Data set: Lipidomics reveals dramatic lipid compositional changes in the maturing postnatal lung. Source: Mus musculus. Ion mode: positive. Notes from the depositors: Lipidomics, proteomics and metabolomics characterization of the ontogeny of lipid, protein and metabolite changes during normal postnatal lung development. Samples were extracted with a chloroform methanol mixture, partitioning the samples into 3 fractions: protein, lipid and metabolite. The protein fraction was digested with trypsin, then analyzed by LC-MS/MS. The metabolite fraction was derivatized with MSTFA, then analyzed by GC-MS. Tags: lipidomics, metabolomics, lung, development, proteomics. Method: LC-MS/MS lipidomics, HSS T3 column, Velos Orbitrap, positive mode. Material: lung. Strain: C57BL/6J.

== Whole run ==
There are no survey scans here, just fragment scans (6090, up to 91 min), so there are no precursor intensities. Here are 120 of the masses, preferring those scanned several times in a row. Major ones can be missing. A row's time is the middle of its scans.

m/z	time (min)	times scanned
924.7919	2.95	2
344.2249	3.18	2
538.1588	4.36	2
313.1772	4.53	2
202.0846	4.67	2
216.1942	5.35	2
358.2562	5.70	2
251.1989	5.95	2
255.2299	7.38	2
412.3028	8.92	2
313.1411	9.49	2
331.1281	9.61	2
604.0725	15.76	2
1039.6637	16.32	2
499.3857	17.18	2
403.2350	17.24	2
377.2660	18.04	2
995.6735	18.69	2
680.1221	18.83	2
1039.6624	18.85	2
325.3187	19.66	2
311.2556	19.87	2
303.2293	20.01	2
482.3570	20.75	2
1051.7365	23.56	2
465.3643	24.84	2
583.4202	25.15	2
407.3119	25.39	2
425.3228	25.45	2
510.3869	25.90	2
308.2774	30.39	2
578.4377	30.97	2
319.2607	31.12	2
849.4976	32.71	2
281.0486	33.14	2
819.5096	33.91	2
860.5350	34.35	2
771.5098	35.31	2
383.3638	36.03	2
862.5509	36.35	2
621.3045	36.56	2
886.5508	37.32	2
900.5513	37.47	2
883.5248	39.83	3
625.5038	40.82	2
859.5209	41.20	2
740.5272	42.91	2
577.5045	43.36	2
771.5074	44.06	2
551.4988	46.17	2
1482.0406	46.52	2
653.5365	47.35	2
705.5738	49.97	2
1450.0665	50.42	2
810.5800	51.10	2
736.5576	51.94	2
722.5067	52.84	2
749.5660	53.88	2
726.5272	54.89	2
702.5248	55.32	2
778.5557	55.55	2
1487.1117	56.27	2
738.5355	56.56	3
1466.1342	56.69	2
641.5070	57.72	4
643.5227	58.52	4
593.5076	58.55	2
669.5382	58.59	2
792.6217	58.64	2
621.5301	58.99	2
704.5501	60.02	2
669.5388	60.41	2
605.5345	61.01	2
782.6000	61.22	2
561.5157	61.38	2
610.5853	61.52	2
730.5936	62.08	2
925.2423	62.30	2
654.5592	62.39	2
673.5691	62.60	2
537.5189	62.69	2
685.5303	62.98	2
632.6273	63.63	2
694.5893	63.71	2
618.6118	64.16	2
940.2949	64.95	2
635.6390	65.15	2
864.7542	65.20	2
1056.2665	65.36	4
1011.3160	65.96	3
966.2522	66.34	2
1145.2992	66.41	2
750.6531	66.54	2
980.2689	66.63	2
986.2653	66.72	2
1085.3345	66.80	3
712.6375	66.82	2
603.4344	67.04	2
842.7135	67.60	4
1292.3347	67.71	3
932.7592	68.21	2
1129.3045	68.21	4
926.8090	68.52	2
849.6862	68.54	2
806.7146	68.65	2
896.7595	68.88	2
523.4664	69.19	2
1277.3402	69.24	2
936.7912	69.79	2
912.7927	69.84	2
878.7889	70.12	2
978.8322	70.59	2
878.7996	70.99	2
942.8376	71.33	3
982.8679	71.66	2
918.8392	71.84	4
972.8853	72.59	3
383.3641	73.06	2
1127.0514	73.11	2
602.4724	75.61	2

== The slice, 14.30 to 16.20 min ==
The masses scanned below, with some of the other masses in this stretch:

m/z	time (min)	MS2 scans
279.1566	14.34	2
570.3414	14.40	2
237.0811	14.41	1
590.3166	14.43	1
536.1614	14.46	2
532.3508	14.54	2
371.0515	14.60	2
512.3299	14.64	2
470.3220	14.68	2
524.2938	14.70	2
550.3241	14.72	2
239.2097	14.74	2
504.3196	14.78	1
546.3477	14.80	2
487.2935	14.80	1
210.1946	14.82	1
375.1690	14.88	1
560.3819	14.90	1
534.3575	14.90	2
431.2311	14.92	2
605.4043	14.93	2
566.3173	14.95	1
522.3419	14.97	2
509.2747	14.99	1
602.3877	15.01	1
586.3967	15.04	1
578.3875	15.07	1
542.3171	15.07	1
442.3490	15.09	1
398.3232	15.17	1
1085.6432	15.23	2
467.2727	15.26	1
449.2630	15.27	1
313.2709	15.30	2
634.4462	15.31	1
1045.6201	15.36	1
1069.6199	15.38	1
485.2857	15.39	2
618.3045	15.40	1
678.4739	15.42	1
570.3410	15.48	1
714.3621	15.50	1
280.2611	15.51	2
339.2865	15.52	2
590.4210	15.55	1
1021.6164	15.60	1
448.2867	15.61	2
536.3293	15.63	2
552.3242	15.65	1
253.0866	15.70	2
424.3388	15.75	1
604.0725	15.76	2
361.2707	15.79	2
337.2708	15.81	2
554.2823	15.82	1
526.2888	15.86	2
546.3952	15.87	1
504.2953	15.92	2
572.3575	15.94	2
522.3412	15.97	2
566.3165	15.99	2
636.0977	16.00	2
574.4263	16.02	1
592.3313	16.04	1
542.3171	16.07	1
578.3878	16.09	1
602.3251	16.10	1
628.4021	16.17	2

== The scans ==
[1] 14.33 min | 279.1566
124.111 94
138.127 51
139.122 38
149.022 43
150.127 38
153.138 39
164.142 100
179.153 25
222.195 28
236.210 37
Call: Best ion formula, uncertain: C16H23O4+.

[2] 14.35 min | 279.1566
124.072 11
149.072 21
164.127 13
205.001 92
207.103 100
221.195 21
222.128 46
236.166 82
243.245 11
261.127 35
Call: Best ion formula, uncertain: C16H23O4+. This scan alone may not settle the call. Some main peaks are unassigned, so the spectrum may be mixed.

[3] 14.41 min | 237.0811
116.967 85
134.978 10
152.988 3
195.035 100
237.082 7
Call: Reads as inorganic or metal-containing ion. Estimated probability 0.93.

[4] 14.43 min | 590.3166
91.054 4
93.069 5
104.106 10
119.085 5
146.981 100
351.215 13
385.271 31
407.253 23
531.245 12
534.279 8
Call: A weak lead: LPC 22:6, C30H50NO7P, [M+Na]+. Estimated probability 0.57.
Annotated peaks: m/z 531.245 C27H41NaO7P+ | m/z 385.271 C25H37O3+ | m/z 146.981 C2H5NaO4P+ | m/z 119.085 C9H11+ | m/z 104.106 C5H14NO+ | m/z 93.069 C7H9+

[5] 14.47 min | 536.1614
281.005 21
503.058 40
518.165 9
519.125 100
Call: Reads as siloxane background ion. This scan alone may not settle the call. Estimated probability 0.93.

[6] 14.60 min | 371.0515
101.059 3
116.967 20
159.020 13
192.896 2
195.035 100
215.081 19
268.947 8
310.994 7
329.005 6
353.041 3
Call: Reads as metal adduct ion. Estimated probability 0.78.

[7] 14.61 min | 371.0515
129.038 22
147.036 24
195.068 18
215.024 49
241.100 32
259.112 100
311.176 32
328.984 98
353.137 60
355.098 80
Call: Reads as metal adduct ion. This scan alone may not settle the call. Estimated probability 0.76.

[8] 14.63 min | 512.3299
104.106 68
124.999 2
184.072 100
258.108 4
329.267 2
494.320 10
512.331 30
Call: A weak lead: LPC 16:0;O, C24H50NO8P, [M+H]+. Estimated probability 0.99.
Annotated peaks: m/z 512.331 C24H51NO8P+ (precursor) | m/z 494.320 C24H49NO7P+ | m/z 184.072 C5H15NO4P+ | m/z 104.106 C5H14NO+

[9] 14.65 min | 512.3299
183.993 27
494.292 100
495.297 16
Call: The ion is C24H51NO8P+. This scan alone may not settle the call. Some main peaks are unassigned, so the spectrum may be mixed.

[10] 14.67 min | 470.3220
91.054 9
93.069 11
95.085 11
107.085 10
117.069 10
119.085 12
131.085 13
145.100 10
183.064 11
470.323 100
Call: Level 4: C29H44NO4+.
Annotated peaks: m/z 470.323 C29H44NO4+ (precursor) | m/z 183.064 C9H11O4+ | m/z 145.100 C11H13+ | m/z 131.085 C10H11+ | m/z 119.085 C9H11+ | m/z 117.069 C9H9+ | m/z 107.085 C8H11+ | m/z 95.085 C7H11+ | m/z 93.069 C7H9+ | m/z 91.054 C7H7+

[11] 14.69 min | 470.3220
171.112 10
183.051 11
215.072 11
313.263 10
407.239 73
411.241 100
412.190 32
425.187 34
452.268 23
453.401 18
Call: The ion is C29H44NO4+. This scan alone may not settle the call.

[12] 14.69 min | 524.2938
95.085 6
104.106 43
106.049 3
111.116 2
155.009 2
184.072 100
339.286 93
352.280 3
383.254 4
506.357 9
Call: [M+H]+ of LPS 18:1, C24H46NO9P. Estimated probability 0.95.
Annotated peaks: m/z 339.286 C21H39O3+ | m/z 184.072 C5H15NO4P+ | m/z 104.106 C5H14NO+ | m/z 95.085 C7H11+

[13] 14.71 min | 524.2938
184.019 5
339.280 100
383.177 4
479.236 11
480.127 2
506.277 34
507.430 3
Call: The ion is C24H47NO9P+. This scan alone may not settle the call.

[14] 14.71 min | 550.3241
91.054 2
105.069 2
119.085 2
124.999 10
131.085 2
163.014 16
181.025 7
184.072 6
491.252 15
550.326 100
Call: Tentative formulas, best first: C30H49NO6P+, score 0.63. If right, neutral C30H48NO6P, [M+H]+. Assuming C30H49NO6P+: assigned ions: 491.252 C27H40O6P+, 184.072 C5H15NO4P+, 181.025 C5H10O5P+, 163.014 C5H8O4P+, 131.085 C10H11+, 124.999 C2H6O4P+, 119.085 C9H11+, 105.069 C8H9+, 91.054 C7H7+. Losses from the precursor: C3H9N to 491.252.

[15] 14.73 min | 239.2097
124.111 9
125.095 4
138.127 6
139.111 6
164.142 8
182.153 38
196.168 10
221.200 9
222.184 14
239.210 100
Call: Ion C14H27N2O+, likely [M+H]+ of C14H26N2O; structure open. Estimated probability 0.72.
Annotated peaks: m/z 239.210 C14H27N2O+ (precursor) | m/z 222.184 C14H24NO+ | m/z 221.200 C14H25N2+ | m/z 196.168 C12H22NO+ | m/z 182.153 C11H20NO+ | m/z 164.142 C11H18N+ | m/z 139.111 C9H15O+ | m/z 138.127 C9H16N+ | m/z 125.095 C8H13O+ | m/z 124.111 C8H14N+

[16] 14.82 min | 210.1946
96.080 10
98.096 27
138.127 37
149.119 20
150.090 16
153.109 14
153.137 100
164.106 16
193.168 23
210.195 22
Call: Ion C12H24N3+, likely [M+H]+ of C12H23N3; structure open. Estimated probability 0.84.
Annotated peaks: m/z 210.195 C12H24N3+ (precursor) | m/z 193.168 C12H21N2+ | m/z 153.137 C9H17N2+ | m/z 149.119 C10H15N+• | m/z 138.127 C9H16N+ | m/z 98.096 C6H12N+ | m/z 96.080 C6H10N+

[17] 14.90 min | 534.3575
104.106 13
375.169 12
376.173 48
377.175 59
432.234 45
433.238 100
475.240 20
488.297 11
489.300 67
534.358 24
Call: Losses from the precursor: C2H7N to 489.300. Small ions: 104.106 C5H14NO+.

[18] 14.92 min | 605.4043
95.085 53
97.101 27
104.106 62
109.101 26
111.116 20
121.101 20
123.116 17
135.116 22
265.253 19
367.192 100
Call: Small ions: 135.116 C10H15+, 123.116 C9H15+, 121.101 C9H13+, 111.116 C8H15+, 109.101 C8H13+, 104.106 C5H14NO+, 97.101 C7H13+, 95.085 C7H11+.

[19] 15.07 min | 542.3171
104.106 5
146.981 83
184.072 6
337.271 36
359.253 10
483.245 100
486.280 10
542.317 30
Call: Ion C26H50NNaO7P+, likely [M+Na]+ of C26H50NO7P; structure open. Estimated probability 0.96. Class: Glycerophospholipids.
Annotated peaks: m/z 542.317 C26H50NNaO7P+ (precursor) | m/z 483.245 C23H41NaO7P+ | m/z 359.253 C21H36NaO3+ | m/z 337.271 C21H37O3+ | m/z 146.981 C2H5NaO4P+ | m/z 104.106 C5H14NO+

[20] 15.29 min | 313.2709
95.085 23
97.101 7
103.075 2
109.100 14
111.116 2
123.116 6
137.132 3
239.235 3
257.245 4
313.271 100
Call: Likely the lipid MG 16:0 (C19H38O4, [M+H-H2O]+). Estimated probability 0.73.
Annotated peaks: m/z 313.271 C19H37O3+ (precursor) | m/z 257.245 C16H33O2+ | m/z 239.235 C16H31O+ | m/z 137.132 C10H17+ | m/z 123.116 C9H15+ | m/z 111.116 C8H15+ | m/z 109.100 C8H13+ | m/z 103.075 C5H11O2+ | m/z 97.101 C7H13+ | m/z 95.085 C7H11+

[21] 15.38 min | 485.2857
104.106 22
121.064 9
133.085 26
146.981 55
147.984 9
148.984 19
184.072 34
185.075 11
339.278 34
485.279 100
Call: Small ions: 133.085 C6H13O3+, 104.106 C5H14NO+.

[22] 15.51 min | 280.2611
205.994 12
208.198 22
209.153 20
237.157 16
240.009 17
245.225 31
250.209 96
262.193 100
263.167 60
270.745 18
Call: Best ion formula, uncertain: C18H34NO+. Some main peaks are unassigned, so the spectrum may be mixed.

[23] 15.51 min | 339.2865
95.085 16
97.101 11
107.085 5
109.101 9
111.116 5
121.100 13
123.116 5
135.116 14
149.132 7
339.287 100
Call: Ion C21H39O3+, likely [M+H-H2O]+ of C21H40O4; structure open. Estimated probability 0.84.
Annotated peaks: m/z 339.287 C21H39O3+ (precursor) | m/z 149.132 C11H17+ | m/z 135.116 C10H15+ | m/z 123.116 C9H15+ | m/z 121.100 C9H13+ | m/z 111.116 C8H15+ | m/z 109.101 C8H13+ | m/z 107.085 C8H11+ | m/z 97.101 C7H13+ | m/z 95.085 C7H11+

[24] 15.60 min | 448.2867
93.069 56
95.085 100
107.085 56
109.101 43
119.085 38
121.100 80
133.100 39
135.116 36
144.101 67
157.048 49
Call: Best ion formula, uncertain: C22H42NO8+. Estimated probability 0.54.
Annotated peaks: m/z 157.048 C7H9O4+ | m/z 144.101 C7H14NO2+ | m/z 135.116 C10H15+ | m/z 133.100 C10H13+ | m/z 121.100 C9H13+ | m/z 119.085 C9H11+ | m/z 109.101 C8H13+ | m/z 107.085 C8H11+ | m/z 95.085 C7H11+ | m/z 93.069 C7H9+

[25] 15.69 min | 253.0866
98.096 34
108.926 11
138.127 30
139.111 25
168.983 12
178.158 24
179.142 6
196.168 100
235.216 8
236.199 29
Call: Small ions: 139.111 C9H15O+.

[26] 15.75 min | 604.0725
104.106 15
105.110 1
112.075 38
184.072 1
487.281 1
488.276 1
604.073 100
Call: Tentative formulas, best first: C22H22NO19+, score 0.55. Small ions: 112.075 C6H10NO+, 104.106 C5H14NO+.

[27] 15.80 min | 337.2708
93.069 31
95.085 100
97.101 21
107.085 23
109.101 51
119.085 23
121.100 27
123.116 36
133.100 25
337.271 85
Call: Likely the lipid MG 18:2 (C21H38O4, [M+H-H2O]+). Estimated probability 0.72.
Annotated peaks: m/z 337.271 C21H37O3+ (precursor) | m/z 133.100 C10H13+ | m/z 123.116 C9H15+ | m/z 121.100 C9H13+ | m/z 119.085 C9H11+ | m/z 109.101 C8H13+ | m/z 107.085 C8H11+ | m/z 97.101 C7H13+ | m/z 95.085 C7H11+ | m/z 93.069 C7H9+

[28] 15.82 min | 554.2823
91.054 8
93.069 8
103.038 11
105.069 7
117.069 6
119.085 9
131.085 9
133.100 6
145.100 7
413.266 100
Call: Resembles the [M+H]+ spectrum of LPE 22:6 (m/z 526.2928); the precursor differs by +CO. Formula C28H44NO8P, [M+H]+. Treat the relationship as a lead only.
Annotated peaks: m/z 413.266 C26H37O4+ | m/z 145.100 C11H13+ | m/z 133.100 C10H13+ | m/z 131.085 C10H11+ | m/z 119.085 C9H11+ | m/z 117.069 C9H9+ | m/z 105.069 C8H9+ | m/z 93.069 C7H9+ | m/z 91.054 C7H7+

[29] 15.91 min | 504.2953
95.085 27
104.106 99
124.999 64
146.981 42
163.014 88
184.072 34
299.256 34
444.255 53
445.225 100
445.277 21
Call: Small ions: 104.106 C5H14NO+, 95.085 C7H11+.

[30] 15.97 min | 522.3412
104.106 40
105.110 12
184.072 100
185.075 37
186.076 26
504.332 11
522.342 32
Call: Losses from the precursor: H2O to 504.332. Small ions: 104.106 C5H14NO+.

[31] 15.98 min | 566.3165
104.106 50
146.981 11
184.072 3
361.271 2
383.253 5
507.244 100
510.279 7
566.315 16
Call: Likely the lipid LPC 20:4 (C28H50NO7P, [M+Na]+). Estimated probability 0.88.
Annotated peaks: m/z 566.315 C28H50NNaO7P+ (precursor) | m/z 507.244 C25H41NaO7P+ | m/z 146.981 C2H5NaO4P+ | m/z 104.106 C5H14NO+

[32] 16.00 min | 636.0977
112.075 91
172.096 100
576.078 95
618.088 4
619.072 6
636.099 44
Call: Tentative formulas, best first: C23H26NO20+, score 0.70; C16H31NO23P+, score 0.12. Assuming C23H26NO20+: fragments: 619.072 C23H23O20+, 618.088 C23H24NO19+, 576.078 C21H22NO18+, 172.096 C8H14NO3+, 112.075 C6H10NO+. Losses from the precursor: C2H4O2 to 576.078.

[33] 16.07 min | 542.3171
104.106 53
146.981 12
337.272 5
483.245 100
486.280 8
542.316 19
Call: Ion C26H50NNaO7P+, likely [M+Na]+ of C26H50NO7P; structure open. Estimated probability 0.98. Class: Glycerophospholipids.
Annotated peaks: m/z 542.316 C26H50NNaO7P+ (precursor) | m/z 483.245 C23H41NaO7P+ | m/z 337.272 C21H37O3+ | m/z 146.981 C2H5NaO4P+ | m/z 104.106 C5H14NO+

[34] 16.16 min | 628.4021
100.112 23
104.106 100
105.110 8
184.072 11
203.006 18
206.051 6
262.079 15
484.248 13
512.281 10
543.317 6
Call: Small ions: 104.106 C5H14NO+, 100.112 C6H14N+.

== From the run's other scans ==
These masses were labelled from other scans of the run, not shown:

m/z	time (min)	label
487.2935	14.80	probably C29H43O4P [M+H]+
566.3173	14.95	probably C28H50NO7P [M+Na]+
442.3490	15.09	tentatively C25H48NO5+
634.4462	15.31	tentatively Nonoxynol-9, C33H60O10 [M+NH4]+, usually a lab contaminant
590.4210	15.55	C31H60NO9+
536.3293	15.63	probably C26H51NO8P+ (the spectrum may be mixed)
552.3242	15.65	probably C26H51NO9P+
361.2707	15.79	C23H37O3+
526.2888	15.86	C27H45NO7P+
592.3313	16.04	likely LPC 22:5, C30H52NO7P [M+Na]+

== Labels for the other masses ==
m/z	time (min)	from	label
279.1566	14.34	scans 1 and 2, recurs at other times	tentatively C16H23O4+ (perhaps background, or a peak's tail)
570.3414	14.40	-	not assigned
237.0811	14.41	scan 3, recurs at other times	probably an inorganic or metal-containing ion (perhaps background, or a peak's tail)
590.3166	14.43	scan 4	tentatively LPC 22:6, C30H50NO7P [M+Na]+
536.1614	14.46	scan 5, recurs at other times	probably a siloxane background ion (perhaps background, or a peak's tail)
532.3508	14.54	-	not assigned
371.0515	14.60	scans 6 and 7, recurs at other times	probably a metal adduct ion (perhaps background, or a peak's tail)
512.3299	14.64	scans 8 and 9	tentatively LPC 16:0;O, C24H50NO8P [M+H]+
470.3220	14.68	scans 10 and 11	C29H44NO4+
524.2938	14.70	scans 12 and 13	LPS 18:1, C24H46NO9P [M+H]+
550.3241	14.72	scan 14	not assigned
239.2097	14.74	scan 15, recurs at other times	probably C14H26N2O [M+H]+ (perhaps background, or a peak's tail)
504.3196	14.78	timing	probably [M+NH4]+ of the molecule that gives 487.2935 (C29H43O4P)
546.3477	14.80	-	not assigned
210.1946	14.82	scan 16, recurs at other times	probably C12H23N3 [M+H]+ (perhaps background, or a peak's tail)
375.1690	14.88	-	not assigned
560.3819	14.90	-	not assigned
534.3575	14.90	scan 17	not assigned
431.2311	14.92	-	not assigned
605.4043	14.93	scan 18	not assigned
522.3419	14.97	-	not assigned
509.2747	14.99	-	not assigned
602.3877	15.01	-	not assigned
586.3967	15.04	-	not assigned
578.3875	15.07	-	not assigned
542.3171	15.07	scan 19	probably C26H50NO7P [M+Na]+
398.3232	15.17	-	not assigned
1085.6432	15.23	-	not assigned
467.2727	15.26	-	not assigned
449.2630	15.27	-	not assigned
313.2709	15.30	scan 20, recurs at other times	likely MG 16:0, C19H38O4 [M+H-H2O]+ (perhaps background, or a peak's tail)
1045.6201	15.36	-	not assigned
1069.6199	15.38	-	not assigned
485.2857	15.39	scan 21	not assigned
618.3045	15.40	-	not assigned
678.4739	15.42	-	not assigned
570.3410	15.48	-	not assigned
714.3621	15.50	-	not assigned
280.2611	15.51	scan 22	tentatively C18H34NO+ (the spectrum may be mixed)
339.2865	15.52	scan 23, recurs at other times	probably C21H40O4 [M+H-H2O]+ (perhaps background, or a peak's tail)
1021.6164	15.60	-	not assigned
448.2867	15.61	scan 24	tentatively C22H42NO8+
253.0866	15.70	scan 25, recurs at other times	not assigned (perhaps background, or a peak's tail)
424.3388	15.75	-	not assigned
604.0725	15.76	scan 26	not assigned
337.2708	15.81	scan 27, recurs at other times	likely MG 18:2, C21H38O4 [M+H-H2O]+ (perhaps background, or a peak's tail)
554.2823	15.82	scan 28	probably C28H44NO8P [M+H]+
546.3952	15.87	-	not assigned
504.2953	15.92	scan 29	not assigned
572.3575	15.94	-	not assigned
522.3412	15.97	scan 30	not assigned
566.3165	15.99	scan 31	likely LPC 20:4, C28H50NO7P [M+Na]+
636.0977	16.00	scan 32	not assigned
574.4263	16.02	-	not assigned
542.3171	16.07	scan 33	probably C26H50NO7P [M+Na]+
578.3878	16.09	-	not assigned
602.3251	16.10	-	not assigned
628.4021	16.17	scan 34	not assigned

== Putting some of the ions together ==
- At 14.80 min, 2 masses probably come from one molecule, C29H43O4P: 487.2935 [M+H]+ and 504.3196 [M+NH4]+.